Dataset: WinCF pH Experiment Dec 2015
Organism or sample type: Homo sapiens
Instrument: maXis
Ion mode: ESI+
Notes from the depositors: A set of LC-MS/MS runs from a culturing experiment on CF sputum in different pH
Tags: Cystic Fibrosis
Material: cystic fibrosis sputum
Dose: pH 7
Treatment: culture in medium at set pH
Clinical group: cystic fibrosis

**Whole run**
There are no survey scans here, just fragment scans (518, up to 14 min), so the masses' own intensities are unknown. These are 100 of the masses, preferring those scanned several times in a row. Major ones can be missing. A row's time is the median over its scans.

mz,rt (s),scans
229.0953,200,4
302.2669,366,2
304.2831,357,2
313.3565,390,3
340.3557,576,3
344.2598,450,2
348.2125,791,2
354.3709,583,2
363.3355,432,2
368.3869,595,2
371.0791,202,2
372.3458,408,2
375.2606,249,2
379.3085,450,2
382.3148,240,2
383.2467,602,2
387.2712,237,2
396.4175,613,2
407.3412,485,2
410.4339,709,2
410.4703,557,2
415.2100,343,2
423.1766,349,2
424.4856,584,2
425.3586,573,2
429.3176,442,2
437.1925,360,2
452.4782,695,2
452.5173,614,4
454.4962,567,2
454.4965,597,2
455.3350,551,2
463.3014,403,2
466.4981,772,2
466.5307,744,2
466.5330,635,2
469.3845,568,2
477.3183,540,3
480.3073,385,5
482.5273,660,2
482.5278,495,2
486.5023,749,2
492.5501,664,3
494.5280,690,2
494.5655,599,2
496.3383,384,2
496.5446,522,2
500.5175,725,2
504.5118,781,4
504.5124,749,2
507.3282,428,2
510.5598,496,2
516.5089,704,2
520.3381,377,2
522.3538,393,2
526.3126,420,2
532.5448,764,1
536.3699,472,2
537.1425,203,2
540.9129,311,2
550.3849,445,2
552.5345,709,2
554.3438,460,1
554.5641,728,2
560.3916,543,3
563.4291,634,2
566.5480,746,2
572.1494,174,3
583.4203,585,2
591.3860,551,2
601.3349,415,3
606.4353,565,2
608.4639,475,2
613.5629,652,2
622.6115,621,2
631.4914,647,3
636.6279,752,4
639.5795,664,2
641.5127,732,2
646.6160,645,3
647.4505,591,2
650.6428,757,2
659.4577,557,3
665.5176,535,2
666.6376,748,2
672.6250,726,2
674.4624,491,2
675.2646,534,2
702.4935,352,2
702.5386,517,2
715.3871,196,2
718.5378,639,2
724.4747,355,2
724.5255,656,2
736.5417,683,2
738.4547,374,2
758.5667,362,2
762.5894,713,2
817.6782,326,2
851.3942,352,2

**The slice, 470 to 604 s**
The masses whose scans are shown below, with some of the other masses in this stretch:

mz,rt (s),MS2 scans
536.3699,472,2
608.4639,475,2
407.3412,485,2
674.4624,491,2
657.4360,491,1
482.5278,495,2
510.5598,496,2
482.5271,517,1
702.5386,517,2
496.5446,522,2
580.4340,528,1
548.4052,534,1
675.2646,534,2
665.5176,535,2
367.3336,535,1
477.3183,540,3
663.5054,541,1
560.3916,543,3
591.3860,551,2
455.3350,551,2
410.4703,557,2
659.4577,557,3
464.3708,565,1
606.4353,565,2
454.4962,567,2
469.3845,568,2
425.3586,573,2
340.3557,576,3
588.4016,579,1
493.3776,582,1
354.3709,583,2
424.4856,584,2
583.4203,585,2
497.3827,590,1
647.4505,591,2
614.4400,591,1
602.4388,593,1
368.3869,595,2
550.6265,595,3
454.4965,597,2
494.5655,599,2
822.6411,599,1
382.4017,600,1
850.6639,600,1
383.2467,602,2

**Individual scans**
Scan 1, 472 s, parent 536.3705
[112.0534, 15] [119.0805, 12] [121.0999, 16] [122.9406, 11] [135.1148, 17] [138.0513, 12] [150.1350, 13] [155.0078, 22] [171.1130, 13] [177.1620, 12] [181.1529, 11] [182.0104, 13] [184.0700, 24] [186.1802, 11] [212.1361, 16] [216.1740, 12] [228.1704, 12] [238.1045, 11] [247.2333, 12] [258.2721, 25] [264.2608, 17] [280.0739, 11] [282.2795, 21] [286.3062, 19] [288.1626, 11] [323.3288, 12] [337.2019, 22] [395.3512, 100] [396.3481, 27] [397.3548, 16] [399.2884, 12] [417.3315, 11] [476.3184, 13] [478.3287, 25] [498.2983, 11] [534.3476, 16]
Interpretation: Ion formula probably C27H55NO7P+. A better scan would help confirm this.

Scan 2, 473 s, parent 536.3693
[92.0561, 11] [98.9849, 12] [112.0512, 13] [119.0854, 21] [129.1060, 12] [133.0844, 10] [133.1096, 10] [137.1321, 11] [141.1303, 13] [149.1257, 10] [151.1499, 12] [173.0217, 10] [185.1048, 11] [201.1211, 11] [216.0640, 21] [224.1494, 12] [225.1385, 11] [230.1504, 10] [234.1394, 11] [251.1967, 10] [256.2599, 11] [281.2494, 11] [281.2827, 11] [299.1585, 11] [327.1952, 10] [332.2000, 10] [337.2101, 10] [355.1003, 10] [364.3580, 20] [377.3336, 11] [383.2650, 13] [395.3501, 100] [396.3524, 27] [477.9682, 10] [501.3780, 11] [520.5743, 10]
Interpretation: Level 3: LPE 22:1 | C27H54NO7P | [M+H]+.
Annotated peaks: 98.9849 = H4O4P+; 119.0854 = C9H11+; 137.1321 = C10H17+; 281.2827 = C19H37O+; 299.1585 = C12H28O6P+; 364.3580 = C24H46NO+ (C3H9O6P lost); 395.3501 = C25H47O3+ (C2H8NO4P lost)

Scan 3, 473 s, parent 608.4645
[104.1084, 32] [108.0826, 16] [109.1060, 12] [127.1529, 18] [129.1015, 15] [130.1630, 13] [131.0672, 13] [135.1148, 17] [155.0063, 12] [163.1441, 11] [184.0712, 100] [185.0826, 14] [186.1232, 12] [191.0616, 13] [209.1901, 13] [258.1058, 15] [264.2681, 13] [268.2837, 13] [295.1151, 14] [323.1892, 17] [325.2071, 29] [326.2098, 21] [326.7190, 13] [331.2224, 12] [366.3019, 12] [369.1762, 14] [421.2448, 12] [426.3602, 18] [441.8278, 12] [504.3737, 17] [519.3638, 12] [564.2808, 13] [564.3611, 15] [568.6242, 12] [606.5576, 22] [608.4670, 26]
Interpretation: Ion formula probably C32H67NO7P+. A better scan would help confirm this.

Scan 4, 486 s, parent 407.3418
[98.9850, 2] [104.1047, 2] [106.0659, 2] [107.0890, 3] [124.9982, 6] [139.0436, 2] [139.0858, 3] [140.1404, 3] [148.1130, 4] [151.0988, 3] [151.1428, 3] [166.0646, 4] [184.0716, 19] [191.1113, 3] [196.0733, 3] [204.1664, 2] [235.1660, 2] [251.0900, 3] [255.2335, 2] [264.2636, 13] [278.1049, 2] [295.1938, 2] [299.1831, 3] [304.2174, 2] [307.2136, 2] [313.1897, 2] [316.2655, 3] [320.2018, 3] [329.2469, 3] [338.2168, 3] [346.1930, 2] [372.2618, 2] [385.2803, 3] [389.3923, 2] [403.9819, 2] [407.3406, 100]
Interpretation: No formula scored well. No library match.

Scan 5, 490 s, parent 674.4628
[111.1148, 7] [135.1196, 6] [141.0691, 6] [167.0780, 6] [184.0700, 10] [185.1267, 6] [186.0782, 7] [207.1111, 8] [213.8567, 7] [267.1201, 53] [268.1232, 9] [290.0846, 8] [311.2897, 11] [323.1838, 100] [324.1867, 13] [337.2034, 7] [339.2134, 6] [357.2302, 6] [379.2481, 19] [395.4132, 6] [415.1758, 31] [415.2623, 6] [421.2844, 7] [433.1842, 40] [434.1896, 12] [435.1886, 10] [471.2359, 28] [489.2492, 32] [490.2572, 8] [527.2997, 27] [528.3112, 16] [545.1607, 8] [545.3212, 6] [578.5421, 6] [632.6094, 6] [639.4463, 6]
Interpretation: Tentatively CC(C)(C)c1cc(CCC(=O)OCC(CO)(CO)COC(=O)CCc2cc(C(C)(C)C)c(O)c(C(C)(C)C)c2)cc(C(C)(C)C)c1O (C39H60O8, [M+NH4]+). A better scan would help confirm this. Estimated probability 0.56.
Structure candidates for C39H60O8 [M+NH4]+, most likely first: 0.56 CC(C)(C)c1cc(CCC(=O)OCC(CO)(CO)COC(=O)CCc2cc(C(C)(C)C)c(O)c(C(C)(C)C)c2)cc(C(C)(C)C)c1O; 0.44 not listed
Annotated peaks: 141.0691 = C11H9+; 267.1201 = C14H19O5+; 290.0846 = C11H16NO8+; 323.1838 = C18H27O5+; 339.2134 = C19H31O5+; 379.2481 = C22H35O5+; 433.1842 = C23H29O8+; 489.2492 = C27H37O8+ (C12H27N lost)

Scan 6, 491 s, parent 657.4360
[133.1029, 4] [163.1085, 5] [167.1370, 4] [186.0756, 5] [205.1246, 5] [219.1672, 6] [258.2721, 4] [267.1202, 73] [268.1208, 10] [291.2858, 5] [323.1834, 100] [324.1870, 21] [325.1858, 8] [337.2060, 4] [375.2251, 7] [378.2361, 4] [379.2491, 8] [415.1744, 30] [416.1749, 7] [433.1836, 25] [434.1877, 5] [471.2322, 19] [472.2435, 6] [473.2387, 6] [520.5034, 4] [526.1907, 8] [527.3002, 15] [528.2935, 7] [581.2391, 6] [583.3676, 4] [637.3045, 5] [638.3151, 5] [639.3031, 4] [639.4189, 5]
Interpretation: Appears at about the same time as scan 5, and the two masses fit one molecule, C39H60O8, as [M+NH4]+ there and [M+H]+ here. Tentatively CC(C)(C)c1cc(CCC(=O)OCC(CO)(CO)COC(=O)CCc2cc(C(C)(C)C)c(O)c(C(C)(C)C)c2)cc(C(C)(C)C)c1O (C39H60O8, [M+H]+). Estimated probability 0.61. Likely class: Benzene and substituted derivatives.
Structure candidates for C39H60O8 [M+H]+, most likely first: 0.61 CC(C)(C)c1cc(CCC(=O)OCC(CO)(CO)COC(=O)CCc2cc(C(C)(C)C)c(O)c(C(C)(C)C)c2)cc(C(C)(C)C)c1O; 0.07 CC(C)(C)c1cc(CCC(=O)OCC(C)(COC(=O)CCc2cc(C(C)(C)C)c(O)c(C(C)(C)C)c2)C(O)O)cc(C(C)(C)C)c1O; 0.32 not listed
Annotated peaks: 267.1202 = C14H19O5+; 323.1834 = C18H27O5+; 379.2491 = C22H35O5+; 415.1744 = C23H27O7+; 433.1836 = C23H29O8+; 527.3002 = C31H43O7+ (C8H18O lost); 639.4189 = C39H59O7+ (H2O lost)

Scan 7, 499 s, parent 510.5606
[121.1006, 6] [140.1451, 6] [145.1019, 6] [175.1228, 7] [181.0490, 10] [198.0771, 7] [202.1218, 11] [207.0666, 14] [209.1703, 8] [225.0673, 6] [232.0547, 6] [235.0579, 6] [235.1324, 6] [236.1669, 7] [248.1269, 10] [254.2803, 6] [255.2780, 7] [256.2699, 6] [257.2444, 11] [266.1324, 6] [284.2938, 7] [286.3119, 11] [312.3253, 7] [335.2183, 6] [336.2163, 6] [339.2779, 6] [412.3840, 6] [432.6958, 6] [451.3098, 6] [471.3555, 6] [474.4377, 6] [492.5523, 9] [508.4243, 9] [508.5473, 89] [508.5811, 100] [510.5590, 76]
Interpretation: Ion formula probably C34H72NO+. A better scan would help confirm this.

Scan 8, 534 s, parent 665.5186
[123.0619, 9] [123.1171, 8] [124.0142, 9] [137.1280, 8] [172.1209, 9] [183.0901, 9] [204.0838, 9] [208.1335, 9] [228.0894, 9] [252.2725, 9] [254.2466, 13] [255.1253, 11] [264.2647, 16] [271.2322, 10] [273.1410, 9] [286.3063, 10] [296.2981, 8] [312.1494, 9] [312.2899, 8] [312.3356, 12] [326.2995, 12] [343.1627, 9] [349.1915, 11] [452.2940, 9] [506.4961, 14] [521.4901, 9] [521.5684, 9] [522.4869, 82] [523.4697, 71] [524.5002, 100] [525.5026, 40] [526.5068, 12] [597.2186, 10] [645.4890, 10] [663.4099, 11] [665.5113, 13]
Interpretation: Tentatively the lipid PE-Cer 33:0;O3 (C35H73N2O7P, [M+H]+). Estimated probability 0.57.
Annotated peaks: 123.1171 = C9H15+; 124.0142 = C2H7NO3P+; 183.0901 = C12H11N2+; 208.1335 = C12H18NO2+; 254.2466 = C16H32NO+; 312.2899 = C19H38NO2+; 522.4869 = C33H64NO3+; 524.5002 = C33H66NO3+ (C2H8NO4P lost)

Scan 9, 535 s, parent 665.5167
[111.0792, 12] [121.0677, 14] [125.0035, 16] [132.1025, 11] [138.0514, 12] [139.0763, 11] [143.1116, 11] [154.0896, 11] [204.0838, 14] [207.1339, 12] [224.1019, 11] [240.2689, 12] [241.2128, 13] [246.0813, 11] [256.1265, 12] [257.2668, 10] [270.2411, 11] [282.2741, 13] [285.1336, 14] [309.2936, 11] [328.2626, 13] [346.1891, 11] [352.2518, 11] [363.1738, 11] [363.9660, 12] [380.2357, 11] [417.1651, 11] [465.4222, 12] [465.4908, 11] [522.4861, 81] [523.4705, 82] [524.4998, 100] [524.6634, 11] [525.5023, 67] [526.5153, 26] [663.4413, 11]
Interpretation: Neutral losses: C2H8NO4P to 524.4998. Fragments with one fitting formula: 132.1025 C6H14NO2+. No formula scored well. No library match.

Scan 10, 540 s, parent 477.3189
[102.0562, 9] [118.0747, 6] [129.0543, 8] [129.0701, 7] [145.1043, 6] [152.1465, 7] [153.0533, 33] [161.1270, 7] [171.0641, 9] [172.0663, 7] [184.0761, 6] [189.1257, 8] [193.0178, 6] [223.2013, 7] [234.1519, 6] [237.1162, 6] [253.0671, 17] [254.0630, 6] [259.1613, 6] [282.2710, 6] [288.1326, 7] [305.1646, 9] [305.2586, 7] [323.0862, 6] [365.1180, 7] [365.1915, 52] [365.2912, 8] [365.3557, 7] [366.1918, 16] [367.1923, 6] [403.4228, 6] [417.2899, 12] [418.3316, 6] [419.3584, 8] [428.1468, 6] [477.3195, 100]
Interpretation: Ion formula probably C28H45O6+. A better scan would help confirm this.

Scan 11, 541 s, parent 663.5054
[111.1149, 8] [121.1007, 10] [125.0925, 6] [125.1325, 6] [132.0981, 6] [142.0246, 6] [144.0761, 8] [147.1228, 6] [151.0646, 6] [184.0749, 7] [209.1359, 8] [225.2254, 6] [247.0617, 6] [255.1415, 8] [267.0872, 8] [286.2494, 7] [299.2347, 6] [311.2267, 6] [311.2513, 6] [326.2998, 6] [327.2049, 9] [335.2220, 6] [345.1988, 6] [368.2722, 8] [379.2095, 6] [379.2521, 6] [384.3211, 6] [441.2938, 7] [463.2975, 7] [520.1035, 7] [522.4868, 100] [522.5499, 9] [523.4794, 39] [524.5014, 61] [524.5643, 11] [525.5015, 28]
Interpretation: Neutral losses: C2H8NO4P to 522.4868. Fragments with one fitting formula: 147.1228 C5H15N4O+, 125.1325 C9H17+, 121.1007 C9H13+. No formula scored well. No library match.

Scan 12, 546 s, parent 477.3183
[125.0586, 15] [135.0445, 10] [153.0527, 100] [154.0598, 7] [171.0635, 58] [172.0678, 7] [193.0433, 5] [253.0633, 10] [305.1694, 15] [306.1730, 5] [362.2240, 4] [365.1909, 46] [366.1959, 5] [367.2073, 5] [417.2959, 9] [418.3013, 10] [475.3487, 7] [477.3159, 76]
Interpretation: C26H46NaO6+; most likely C26H46O6 as [M+Na]+. No structure assigned. Estimated probability 0.87.
Structure candidates for C26H46O6 [M+Na]+, most likely first: 0.06 CCCCC(CC)COC(=O)C1CCC(OC(C)=O)CC1C(=O)OCC(CC)CCCC (in silico); 0.04 CCCCC(CC)COC(=O)C1CC(OC(C)=O)CC(C(=O)OCC(CC)CCCC)C1 (in silico); 0.90 not listed
Annotated peaks: 125.0586 = C7H9O2+; 135.0445 = C8H7O2+; 153.0527 = C6H10NaO3+; 171.0635 = C8H11O4+; 305.1694 = C16H26NaO4+ (C10H20O2 lost); 365.1909 = C18H30NaO6+ (C8H16 lost); 367.2073 = C18H32NaO6+ (C8H14 lost); 417.2959 = C24H42NaO4+ (C2H4O2 lost); 477.3159 = C26H46NaO6+ precursor

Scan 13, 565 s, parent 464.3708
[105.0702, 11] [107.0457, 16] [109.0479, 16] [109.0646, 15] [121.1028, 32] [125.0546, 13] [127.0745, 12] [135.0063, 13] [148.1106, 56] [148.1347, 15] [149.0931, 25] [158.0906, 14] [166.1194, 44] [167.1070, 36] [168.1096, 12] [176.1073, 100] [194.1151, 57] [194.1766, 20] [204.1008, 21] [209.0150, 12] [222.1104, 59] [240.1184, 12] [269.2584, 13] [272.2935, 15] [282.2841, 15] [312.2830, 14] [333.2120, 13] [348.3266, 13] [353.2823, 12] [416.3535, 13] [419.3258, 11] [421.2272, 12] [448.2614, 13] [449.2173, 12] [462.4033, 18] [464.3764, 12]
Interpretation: Ion formula probably C28H50NO4+.

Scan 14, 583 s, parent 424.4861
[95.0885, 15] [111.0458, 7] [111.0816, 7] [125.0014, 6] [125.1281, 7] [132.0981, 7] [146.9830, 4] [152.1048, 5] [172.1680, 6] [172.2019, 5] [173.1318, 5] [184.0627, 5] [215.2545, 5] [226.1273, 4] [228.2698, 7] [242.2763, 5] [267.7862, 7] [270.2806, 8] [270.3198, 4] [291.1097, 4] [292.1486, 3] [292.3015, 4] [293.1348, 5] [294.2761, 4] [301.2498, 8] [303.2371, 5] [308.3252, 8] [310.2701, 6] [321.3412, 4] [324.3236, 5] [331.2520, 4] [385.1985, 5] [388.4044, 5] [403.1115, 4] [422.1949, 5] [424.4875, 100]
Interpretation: Ion formula probably C29H62N+. A better scan would help confirm this.

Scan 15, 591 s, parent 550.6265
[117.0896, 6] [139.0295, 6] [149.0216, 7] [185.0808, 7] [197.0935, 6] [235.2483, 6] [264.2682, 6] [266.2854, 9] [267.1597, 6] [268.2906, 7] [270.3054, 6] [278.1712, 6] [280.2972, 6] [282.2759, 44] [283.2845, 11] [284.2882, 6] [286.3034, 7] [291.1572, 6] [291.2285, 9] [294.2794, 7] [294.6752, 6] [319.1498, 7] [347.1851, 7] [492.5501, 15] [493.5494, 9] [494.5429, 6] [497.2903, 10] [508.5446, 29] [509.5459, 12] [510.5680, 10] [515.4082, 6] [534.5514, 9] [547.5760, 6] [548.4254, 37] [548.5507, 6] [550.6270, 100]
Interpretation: Ion formula probably C38H80N+. Much of the strong signal is not assigned to this ion.

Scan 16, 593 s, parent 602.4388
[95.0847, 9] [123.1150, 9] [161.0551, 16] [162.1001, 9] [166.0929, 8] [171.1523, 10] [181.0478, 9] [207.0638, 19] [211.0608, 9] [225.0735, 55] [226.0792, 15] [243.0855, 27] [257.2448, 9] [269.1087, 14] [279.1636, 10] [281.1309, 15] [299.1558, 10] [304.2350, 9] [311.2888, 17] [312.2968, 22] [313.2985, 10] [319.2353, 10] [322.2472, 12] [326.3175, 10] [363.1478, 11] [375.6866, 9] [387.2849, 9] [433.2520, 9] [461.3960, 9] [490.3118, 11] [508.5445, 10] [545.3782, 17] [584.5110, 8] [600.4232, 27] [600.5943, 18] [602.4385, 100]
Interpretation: Ion formula probably C36H60NO6+.

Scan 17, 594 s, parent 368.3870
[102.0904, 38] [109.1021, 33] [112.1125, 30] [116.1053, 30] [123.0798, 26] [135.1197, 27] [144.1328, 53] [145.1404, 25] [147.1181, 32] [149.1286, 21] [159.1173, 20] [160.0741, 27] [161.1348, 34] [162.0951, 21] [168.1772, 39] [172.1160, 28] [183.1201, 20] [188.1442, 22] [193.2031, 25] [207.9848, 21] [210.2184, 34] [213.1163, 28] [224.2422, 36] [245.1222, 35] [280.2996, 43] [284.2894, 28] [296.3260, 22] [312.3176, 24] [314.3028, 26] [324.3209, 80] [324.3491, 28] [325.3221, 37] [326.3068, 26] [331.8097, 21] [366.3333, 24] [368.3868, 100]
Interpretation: Fragments with one fitting formula: 159.1173 C12H15+, 112.1125 C7H14N+. No formula scored well. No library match.

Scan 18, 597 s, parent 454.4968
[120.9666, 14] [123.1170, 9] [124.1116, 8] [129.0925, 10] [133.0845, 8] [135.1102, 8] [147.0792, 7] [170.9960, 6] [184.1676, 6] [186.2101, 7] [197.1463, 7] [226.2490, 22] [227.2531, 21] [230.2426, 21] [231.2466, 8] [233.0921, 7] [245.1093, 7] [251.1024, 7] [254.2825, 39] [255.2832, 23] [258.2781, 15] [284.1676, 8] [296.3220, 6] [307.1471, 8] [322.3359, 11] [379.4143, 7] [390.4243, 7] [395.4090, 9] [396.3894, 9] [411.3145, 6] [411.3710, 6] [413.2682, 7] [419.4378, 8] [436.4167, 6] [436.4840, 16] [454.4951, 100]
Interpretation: Ion formula probably C30H64NO+.

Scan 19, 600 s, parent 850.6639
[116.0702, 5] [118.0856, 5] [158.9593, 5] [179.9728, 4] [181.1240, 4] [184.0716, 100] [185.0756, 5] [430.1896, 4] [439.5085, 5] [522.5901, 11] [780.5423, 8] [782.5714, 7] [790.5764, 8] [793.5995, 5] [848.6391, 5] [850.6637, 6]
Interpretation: Probably PC O-42:5, C50H92NO7P, as [M+H]+. Estimated probability 0.74.
Annotated peaks: 116.0702 = C5H10NO2+; 118.0856 = C5H12NO2+; 184.0716 = C5H15NO4P+; 850.6637 = C50H93NO7P+ precursor

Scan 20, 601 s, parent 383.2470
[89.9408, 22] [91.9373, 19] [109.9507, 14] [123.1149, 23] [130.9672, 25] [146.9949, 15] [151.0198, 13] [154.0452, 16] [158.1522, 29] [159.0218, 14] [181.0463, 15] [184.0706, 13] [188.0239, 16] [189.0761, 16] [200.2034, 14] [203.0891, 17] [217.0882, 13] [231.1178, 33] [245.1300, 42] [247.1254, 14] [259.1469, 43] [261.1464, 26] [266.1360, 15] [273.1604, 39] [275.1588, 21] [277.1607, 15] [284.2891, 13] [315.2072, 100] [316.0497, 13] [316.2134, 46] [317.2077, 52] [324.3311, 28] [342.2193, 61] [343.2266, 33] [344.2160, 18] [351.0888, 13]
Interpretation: Ion formula probably C27H31N2+. A better scan would help confirm this. Much of the strong signal is not assigned to this ion.

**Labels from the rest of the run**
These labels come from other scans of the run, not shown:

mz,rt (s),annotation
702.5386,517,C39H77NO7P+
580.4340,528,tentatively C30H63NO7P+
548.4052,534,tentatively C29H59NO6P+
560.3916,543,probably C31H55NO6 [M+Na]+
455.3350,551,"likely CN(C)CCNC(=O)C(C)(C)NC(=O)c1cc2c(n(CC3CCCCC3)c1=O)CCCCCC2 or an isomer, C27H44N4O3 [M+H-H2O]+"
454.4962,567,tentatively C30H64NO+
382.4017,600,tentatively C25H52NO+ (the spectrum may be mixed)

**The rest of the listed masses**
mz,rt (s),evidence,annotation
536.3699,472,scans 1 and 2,"LPE 22:1, C27H54NO7P [M+H]+"
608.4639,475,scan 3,tentatively C32H67NO7P+
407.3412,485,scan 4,unknown
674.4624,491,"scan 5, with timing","probably [M+NH4]+ of the molecule that gives 657.4360 (C39H60O8), usually a lab contaminant"
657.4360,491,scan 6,"tentatively CC(C)(C)c1cc(CCC(=O)OCC(CO)(CO)COC(=O)CCc2cc(C(C)(C)C)c(O)c(C(C)(C)C)c2)cc(C(C)(C)C)c1O, C39H60O8 [M+H]+, usually a lab contaminant"
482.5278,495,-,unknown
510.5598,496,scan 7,tentatively C34H72NO+
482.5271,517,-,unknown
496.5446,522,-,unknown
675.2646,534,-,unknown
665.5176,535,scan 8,"tentatively PE-Cer 33:0;O3, C35H73N2O7P [M+H]+"
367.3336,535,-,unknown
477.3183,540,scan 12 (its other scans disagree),probably C26H46O6 [M+Na]+
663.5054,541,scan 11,unknown
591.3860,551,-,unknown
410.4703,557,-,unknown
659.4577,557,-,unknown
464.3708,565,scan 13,tentatively C28H50NO4+
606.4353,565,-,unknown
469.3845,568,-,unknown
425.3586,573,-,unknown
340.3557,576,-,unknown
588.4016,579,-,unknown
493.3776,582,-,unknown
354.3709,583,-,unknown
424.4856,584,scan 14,tentatively C29H62N+
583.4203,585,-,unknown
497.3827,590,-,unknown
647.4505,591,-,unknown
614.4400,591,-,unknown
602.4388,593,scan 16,tentatively C36H60NO6+
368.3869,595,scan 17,unknown
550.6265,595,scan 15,tentatively C38H80N+ (the spectrum may be mixed)
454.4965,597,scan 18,tentatively C30H64NO+
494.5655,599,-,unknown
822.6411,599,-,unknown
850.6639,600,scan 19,"likely PC O-42:5, C50H92NO7P [M+H]+"
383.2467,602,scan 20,tentatively C27H31N2+ (the spectrum may be mixed)

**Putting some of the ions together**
- At 491 s, 2 masses probably come from one molecule, tentatively CC(C)(C)c1cc(CCC(=O)OCC(CO)(CO)COC(=O)CCc2cc(C(C)(C)C)c(O)c(C(C)(C)C)c2)cc(C(C)(C)C)c1O (C39H60O8), usually a lab contaminant: 657.4360 [M+H]+ and 674.4624 [M+NH4]+.